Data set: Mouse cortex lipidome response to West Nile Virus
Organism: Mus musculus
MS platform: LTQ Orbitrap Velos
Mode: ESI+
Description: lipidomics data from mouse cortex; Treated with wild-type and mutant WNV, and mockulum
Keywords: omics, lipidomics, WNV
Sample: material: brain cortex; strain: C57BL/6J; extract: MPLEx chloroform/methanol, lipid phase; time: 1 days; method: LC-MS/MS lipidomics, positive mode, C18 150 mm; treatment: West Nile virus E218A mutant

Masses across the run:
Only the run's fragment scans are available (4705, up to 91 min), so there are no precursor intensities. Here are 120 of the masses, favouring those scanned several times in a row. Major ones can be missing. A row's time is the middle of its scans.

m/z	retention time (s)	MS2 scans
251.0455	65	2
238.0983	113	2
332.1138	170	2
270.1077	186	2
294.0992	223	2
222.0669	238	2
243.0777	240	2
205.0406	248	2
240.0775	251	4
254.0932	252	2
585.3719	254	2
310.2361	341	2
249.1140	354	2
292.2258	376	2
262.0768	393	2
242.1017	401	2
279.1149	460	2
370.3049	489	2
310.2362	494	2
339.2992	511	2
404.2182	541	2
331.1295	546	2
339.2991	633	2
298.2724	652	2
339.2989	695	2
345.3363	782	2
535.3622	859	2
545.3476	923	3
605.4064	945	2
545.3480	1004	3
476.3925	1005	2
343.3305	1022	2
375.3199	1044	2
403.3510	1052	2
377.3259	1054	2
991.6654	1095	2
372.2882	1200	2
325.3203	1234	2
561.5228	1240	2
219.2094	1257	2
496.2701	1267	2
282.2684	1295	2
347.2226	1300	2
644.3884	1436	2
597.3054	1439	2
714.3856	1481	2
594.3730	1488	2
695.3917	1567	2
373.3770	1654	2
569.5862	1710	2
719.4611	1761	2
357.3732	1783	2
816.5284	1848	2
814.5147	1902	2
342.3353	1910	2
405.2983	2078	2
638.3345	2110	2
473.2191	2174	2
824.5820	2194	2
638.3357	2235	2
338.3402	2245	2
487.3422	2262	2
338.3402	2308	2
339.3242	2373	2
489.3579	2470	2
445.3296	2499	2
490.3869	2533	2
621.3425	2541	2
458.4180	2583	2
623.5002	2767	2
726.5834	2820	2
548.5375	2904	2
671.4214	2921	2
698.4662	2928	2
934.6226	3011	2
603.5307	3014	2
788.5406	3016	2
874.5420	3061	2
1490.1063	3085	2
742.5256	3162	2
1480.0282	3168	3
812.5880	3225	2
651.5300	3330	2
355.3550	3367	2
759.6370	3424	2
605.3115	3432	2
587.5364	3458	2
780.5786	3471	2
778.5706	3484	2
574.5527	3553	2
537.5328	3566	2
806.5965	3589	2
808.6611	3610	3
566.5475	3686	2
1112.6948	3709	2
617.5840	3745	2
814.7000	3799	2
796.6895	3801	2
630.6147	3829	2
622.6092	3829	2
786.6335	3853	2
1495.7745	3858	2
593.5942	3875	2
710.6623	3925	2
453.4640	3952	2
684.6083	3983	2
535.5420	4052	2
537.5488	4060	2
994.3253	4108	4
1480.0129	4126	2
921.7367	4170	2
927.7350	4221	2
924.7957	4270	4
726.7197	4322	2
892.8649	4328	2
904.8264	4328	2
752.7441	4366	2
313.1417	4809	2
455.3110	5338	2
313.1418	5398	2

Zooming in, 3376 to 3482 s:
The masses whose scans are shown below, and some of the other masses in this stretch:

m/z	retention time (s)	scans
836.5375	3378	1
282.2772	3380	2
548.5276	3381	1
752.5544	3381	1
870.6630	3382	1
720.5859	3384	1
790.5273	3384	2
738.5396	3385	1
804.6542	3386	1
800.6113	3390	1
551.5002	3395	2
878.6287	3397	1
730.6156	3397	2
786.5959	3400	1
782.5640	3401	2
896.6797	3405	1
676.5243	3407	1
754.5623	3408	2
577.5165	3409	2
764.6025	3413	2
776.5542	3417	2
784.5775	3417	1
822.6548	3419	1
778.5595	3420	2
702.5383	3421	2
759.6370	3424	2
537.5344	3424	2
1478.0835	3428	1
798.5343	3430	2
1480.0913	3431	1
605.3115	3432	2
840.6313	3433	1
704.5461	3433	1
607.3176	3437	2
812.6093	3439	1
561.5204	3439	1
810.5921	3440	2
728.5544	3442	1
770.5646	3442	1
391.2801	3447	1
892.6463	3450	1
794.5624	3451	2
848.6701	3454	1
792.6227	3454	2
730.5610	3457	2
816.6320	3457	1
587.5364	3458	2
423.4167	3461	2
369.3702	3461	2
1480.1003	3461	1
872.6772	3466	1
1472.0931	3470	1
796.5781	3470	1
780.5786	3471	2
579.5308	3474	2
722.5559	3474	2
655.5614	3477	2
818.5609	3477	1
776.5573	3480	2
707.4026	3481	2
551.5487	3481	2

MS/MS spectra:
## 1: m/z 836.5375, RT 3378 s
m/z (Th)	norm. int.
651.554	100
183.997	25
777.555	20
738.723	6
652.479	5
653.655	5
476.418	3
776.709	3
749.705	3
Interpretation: Best ion formula, uncertain: C46H79NO10P+. A better scan would help confirm this.
Assigned peaks:
  651.554 C40H75O6+

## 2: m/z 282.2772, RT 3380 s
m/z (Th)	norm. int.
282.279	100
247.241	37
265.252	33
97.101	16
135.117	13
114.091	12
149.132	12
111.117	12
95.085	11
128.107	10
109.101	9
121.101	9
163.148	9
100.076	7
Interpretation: Tentatively the lipid FA 18:1 amide (C18H35NO, [M+H]+).
Assigned peaks:
  95.085 C7H11+
  97.101 C7H13+
  100.076 C5H10NO+
  109.101 C8H13+
  111.117 C8H15+
  114.091 C6H12NO+
  121.101 C9H13+
  128.107 C7H14NO+
  135.117 C10H15+
  149.132 C11H17+
  247.241 C18H31+ (H2O + NH3 lost)
  265.252 C18H33O+ (NH3 lost)
  282.279 C18H36NO+ (precursor)

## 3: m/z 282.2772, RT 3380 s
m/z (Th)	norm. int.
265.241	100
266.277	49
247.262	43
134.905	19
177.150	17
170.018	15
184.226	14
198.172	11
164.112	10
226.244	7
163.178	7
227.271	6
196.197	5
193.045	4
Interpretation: Best ion formula, uncertain: C18H36NO+. Much of the strong signal is not assigned to this ion.

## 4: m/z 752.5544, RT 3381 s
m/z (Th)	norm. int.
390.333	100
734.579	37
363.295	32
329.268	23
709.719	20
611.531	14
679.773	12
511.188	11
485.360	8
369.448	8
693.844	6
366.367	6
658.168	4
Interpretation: Best ion formula, uncertain: C43H79NO7P+.

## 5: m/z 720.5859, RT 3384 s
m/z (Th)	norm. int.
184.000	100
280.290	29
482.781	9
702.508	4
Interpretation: Tentatively the lipid PC O-32:0 (C40H83NO7P, [M]+).
Assigned peaks:
  184.000 C3H7NO6P+

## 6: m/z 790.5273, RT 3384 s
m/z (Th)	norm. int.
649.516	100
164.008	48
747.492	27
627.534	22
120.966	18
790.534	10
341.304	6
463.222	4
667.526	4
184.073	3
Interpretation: Likely formula C43H78NO8P ([M+Na]+, ion C43H78NNaO8P+). Likely class: Glycerophospholipids.
Assigned peaks:
  164.008 C2H8NNaO4P+
  341.304 C21H41O3+
  627.534 C41H71O4+
  747.492 C41H73NaO8P+ (C2H5N lost)
  790.534 C43H78NNaO8P+ (precursor)

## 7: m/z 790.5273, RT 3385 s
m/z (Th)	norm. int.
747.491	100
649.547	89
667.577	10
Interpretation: Likely formula C43H78NO8P ([M+Na]+, ion C43H78NNaO8P+). Likely class: Glycerophospholipids. A better scan would help confirm this.
Assigned peaks:
  747.491 C41H73NaO8P+ (C2H5N lost)

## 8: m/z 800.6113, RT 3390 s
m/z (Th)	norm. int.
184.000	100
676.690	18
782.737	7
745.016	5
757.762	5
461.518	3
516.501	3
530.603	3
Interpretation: Best ion formula, uncertain: C45H87NO8P+.
Assigned peaks:
  184.000 C3H7NO6P+

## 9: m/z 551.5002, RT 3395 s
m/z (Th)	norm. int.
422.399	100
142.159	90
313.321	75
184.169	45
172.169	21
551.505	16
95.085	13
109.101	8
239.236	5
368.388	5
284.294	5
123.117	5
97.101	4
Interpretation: Best ion formula, uncertain: C35H67O4+. A better scan would help confirm this. Much of the strong signal is not assigned to this ion.

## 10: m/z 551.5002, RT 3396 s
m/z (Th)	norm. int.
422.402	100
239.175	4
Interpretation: Best ion formula, uncertain: C35H67O4+. A better scan would help confirm this.

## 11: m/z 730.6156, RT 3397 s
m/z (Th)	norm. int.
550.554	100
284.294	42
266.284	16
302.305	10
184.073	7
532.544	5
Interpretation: Probably HexCer 36:0;O2, C42H83NO8, as [M+H]+.
Assigned peaks:
  266.284 C18H36N+
  284.294 C18H38NO+
  302.305 C18H40NO2+
  532.544 C36H70NO+
  550.554 C36H72NO2+

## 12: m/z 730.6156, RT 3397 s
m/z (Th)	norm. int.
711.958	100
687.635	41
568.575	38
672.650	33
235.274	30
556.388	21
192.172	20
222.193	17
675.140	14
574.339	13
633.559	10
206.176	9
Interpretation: Composition C42H84NO8+; not identified further. A better scan would help confirm this.

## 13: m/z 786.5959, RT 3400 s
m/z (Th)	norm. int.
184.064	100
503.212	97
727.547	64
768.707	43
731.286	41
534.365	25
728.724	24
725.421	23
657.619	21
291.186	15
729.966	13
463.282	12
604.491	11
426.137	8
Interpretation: Best ion formula, uncertain: C44H85NO8P+.

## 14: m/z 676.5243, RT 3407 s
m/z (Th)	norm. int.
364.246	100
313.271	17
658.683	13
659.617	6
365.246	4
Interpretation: Best ion formula, uncertain: C37H75NO7P+. Likely class: Glycerophospholipids.
Assigned peaks:
  364.246 C21H34NO4+

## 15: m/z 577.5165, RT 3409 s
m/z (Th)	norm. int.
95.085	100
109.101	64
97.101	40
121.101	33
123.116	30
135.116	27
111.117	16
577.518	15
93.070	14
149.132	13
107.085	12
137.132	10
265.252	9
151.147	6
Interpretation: Composition C37H69O4+; not identified further. Likely class: Glycerolipids.
Assigned peaks:
  93.070 C7H9+
  95.085 C7H11+
  97.101 C7H13+
  107.085 C8H11+
  109.101 C8H13+
  111.117 C8H15+
  121.101 C9H13+
  123.116 C9H15+
  135.116 C10H15+
  137.132 C10H17+
  149.132 C11H17+
  151.147 C11H19+
  265.252 C18H33O+
  577.518 C37H69O4+ (precursor)

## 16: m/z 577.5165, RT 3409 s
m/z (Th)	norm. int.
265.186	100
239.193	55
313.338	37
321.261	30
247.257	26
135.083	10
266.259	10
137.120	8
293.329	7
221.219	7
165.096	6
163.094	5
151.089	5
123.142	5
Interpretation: Composition C37H69O4+; not identified further. A better scan would help confirm this.

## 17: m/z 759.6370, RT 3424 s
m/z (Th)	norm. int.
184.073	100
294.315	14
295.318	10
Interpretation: Lipid: SM 38:1;O2 (C43H87N2O6P, [M+H]+). Only the total of carbons and double bonds is known.
Assigned peaks:
  184.073 C5H15NO4P+
  294.315 C20H40N+

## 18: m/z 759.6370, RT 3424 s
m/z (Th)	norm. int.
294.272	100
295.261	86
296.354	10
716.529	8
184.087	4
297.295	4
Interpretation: Composition C43H88N2O6P+; not identified further. A better scan would help confirm this.

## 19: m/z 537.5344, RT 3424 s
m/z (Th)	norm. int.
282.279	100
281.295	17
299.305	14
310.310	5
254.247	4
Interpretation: Likely N-[2-(hexadecanoylamino)ethyl]hexadecanamide, CCCCCCCCCCCCCCCC(=O)NCCNC(=O)CCCCCCCCCCCCCCC or a close isomer (C34H68N2O2, [M+H]+). Likely class: Fatty Acyls.
Assigned peaks:
  254.247 C16H32NO+
  281.295 C18H37N2+
  282.279 C18H36NO+
  299.305 C18H39N2O+
  310.310 C20H40NO+

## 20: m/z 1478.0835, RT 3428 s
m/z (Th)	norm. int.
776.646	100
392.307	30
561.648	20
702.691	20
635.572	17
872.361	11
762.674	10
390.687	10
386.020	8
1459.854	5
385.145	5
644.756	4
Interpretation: Best ion formula, uncertain: C82H156N2NaO14P2+. This ion alone may not settle the call. Much of the strong signal is not assigned to this ion.

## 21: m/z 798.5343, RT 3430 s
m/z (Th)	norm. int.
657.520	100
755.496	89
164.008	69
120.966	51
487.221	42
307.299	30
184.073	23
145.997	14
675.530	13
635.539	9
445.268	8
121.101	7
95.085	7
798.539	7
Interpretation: Composition C45H78NNaO7P+; not identified further. Likely class: Glycerophospholipids.
Assigned peaks:
  95.085 C7H11+
  121.101 C9H13+
  145.997 C2H6NNaO3P+
  164.008 C2H8NNaO4P+
  307.299 C21H39O+
  445.268 C21H43NaO6P+
  487.221 C25H37NaO6P+
  755.496 C43H73NaO7P+ (C2H5N lost)
  798.539 C45H78NNaO7P+ (precursor)

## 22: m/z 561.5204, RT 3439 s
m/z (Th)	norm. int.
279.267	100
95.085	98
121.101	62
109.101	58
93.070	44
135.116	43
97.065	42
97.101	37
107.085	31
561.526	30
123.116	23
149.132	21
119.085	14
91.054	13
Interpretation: Best ion formula, uncertain: C37H69O3+.
Assigned peaks:
  91.054 C7H7+
  93.070 C7H9+
  95.085 C7H11+
  97.065 C6H9O+
  97.101 C7H13+
  107.085 C8H11+
  109.101 C8H13+
  119.085 C9H11+
  121.101 C9H13+
  123.116 C9H15+
  135.116 C10H15+
  149.132 C11H17+
  279.267 C19H35O+
  561.526 C37H69O3+ (precursor)

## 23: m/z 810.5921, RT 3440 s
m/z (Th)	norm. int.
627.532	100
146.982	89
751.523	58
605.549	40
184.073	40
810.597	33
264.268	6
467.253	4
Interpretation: Tentative: PC 36:1 (C44H86NO8P, [M+Na]+). (phosphatidylcholine).
Assigned peaks:
  146.982 C2H5NaO4P+
  605.549 C39H73O4+
  751.523 C41H77NaO8P+ (C3H9N lost)
  810.597 C44H86NNaO8P+ (precursor)

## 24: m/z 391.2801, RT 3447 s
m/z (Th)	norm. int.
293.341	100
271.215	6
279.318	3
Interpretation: Best ion formula, uncertain: C22H40NaO4+.

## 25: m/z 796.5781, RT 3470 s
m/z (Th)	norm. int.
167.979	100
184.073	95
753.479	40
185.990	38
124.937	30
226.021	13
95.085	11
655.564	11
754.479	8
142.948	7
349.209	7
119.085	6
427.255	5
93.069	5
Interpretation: Composition C45H83NO8P+; not identified further. A better scan would help confirm this.

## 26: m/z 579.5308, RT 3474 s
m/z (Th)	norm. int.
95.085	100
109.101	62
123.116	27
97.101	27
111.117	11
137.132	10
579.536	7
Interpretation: Composition C37H71O4+; not identified further. Likely class: Glycerolipids.
Assigned peaks:
  95.085 C7H11+
  97.101 C7H13+
  109.101 C8H13+
  111.117 C8H15+
  123.116 C9H15+
  137.132 C10H17+
  579.536 C37H71O4+ (precursor)

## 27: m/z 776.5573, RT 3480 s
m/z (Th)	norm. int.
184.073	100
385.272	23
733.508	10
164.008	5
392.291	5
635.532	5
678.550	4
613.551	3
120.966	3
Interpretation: Composition C45H79NO7P+; not identified further. Likely class: Glycerophospholipids.
Assigned peaks:
  184.073 C5H15NO4P+
  385.272 C25H37O3+
  392.291 C20H43NO4P+

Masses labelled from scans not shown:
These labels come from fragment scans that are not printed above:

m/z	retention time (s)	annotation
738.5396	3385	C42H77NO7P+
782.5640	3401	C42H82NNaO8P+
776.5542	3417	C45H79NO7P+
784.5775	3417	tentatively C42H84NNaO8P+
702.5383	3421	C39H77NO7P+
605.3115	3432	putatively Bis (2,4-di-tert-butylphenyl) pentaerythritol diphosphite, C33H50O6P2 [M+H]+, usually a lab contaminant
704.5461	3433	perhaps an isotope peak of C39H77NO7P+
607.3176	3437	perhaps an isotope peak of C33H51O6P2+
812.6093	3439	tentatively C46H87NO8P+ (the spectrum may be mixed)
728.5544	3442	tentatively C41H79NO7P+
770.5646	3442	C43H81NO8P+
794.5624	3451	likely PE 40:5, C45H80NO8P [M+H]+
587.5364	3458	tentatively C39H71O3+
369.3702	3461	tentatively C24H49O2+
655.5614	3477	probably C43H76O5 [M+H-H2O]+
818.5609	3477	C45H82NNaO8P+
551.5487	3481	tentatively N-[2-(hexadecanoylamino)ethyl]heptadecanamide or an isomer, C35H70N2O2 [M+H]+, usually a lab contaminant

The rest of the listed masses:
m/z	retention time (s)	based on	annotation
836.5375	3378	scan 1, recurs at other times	tentatively C46H79NO10P+ (perhaps background, or a peak's tail)
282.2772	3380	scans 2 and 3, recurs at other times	tentatively FA 18:1 amide, C18H35NO [M+H]+, usually a lab contaminant (perhaps background, or a peak's tail)
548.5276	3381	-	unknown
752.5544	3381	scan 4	tentatively C43H79NO7P+
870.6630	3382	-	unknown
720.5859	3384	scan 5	tentatively PC O-32:0, C40H83NO7P [M]+
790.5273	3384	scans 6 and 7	probably C43H78NO8P [M+Na]+
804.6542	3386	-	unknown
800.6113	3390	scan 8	tentatively C45H87NO8P+
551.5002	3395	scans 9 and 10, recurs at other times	tentatively C35H67O4+ (the spectrum may be mixed) (perhaps background, or a peak's tail)
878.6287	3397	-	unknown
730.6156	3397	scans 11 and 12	likely HexCer 36:0;O2, C42H83NO8 [M+H]+
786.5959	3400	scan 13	tentatively C44H85NO8P+
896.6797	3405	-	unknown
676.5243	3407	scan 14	tentatively C37H75NO7P+
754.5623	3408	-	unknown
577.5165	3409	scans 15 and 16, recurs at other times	C37H69O4+ (perhaps background, or a peak's tail)
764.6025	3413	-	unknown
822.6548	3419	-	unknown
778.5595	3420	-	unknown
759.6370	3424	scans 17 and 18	SM 38:1;O2, C43H87N2O6P [M+H]+
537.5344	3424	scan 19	likely N-[2-(hexadecanoylamino)ethyl]hexadecanamide or an isomer, C34H68N2O2 [M+H]+, usually a lab contaminant
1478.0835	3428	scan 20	tentatively C82H156N2NaO14P2+ (the spectrum may be mixed)
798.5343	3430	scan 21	C45H78NNaO7P+
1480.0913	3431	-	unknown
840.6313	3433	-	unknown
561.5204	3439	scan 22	tentatively C37H69O3+
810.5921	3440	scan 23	tentatively PC 36:1 or an isomer, C44H86NO8P [M+Na]+
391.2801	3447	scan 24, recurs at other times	tentatively C22H40NaO4+ (perhaps background, or a peak's tail)
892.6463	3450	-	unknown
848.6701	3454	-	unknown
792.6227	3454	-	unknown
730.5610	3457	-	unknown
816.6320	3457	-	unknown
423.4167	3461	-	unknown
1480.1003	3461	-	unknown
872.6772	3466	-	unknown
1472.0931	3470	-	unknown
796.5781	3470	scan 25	probably C45H83NO8P+
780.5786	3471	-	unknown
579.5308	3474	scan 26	C37H71O4+
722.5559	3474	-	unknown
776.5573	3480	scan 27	C45H79NO7P+
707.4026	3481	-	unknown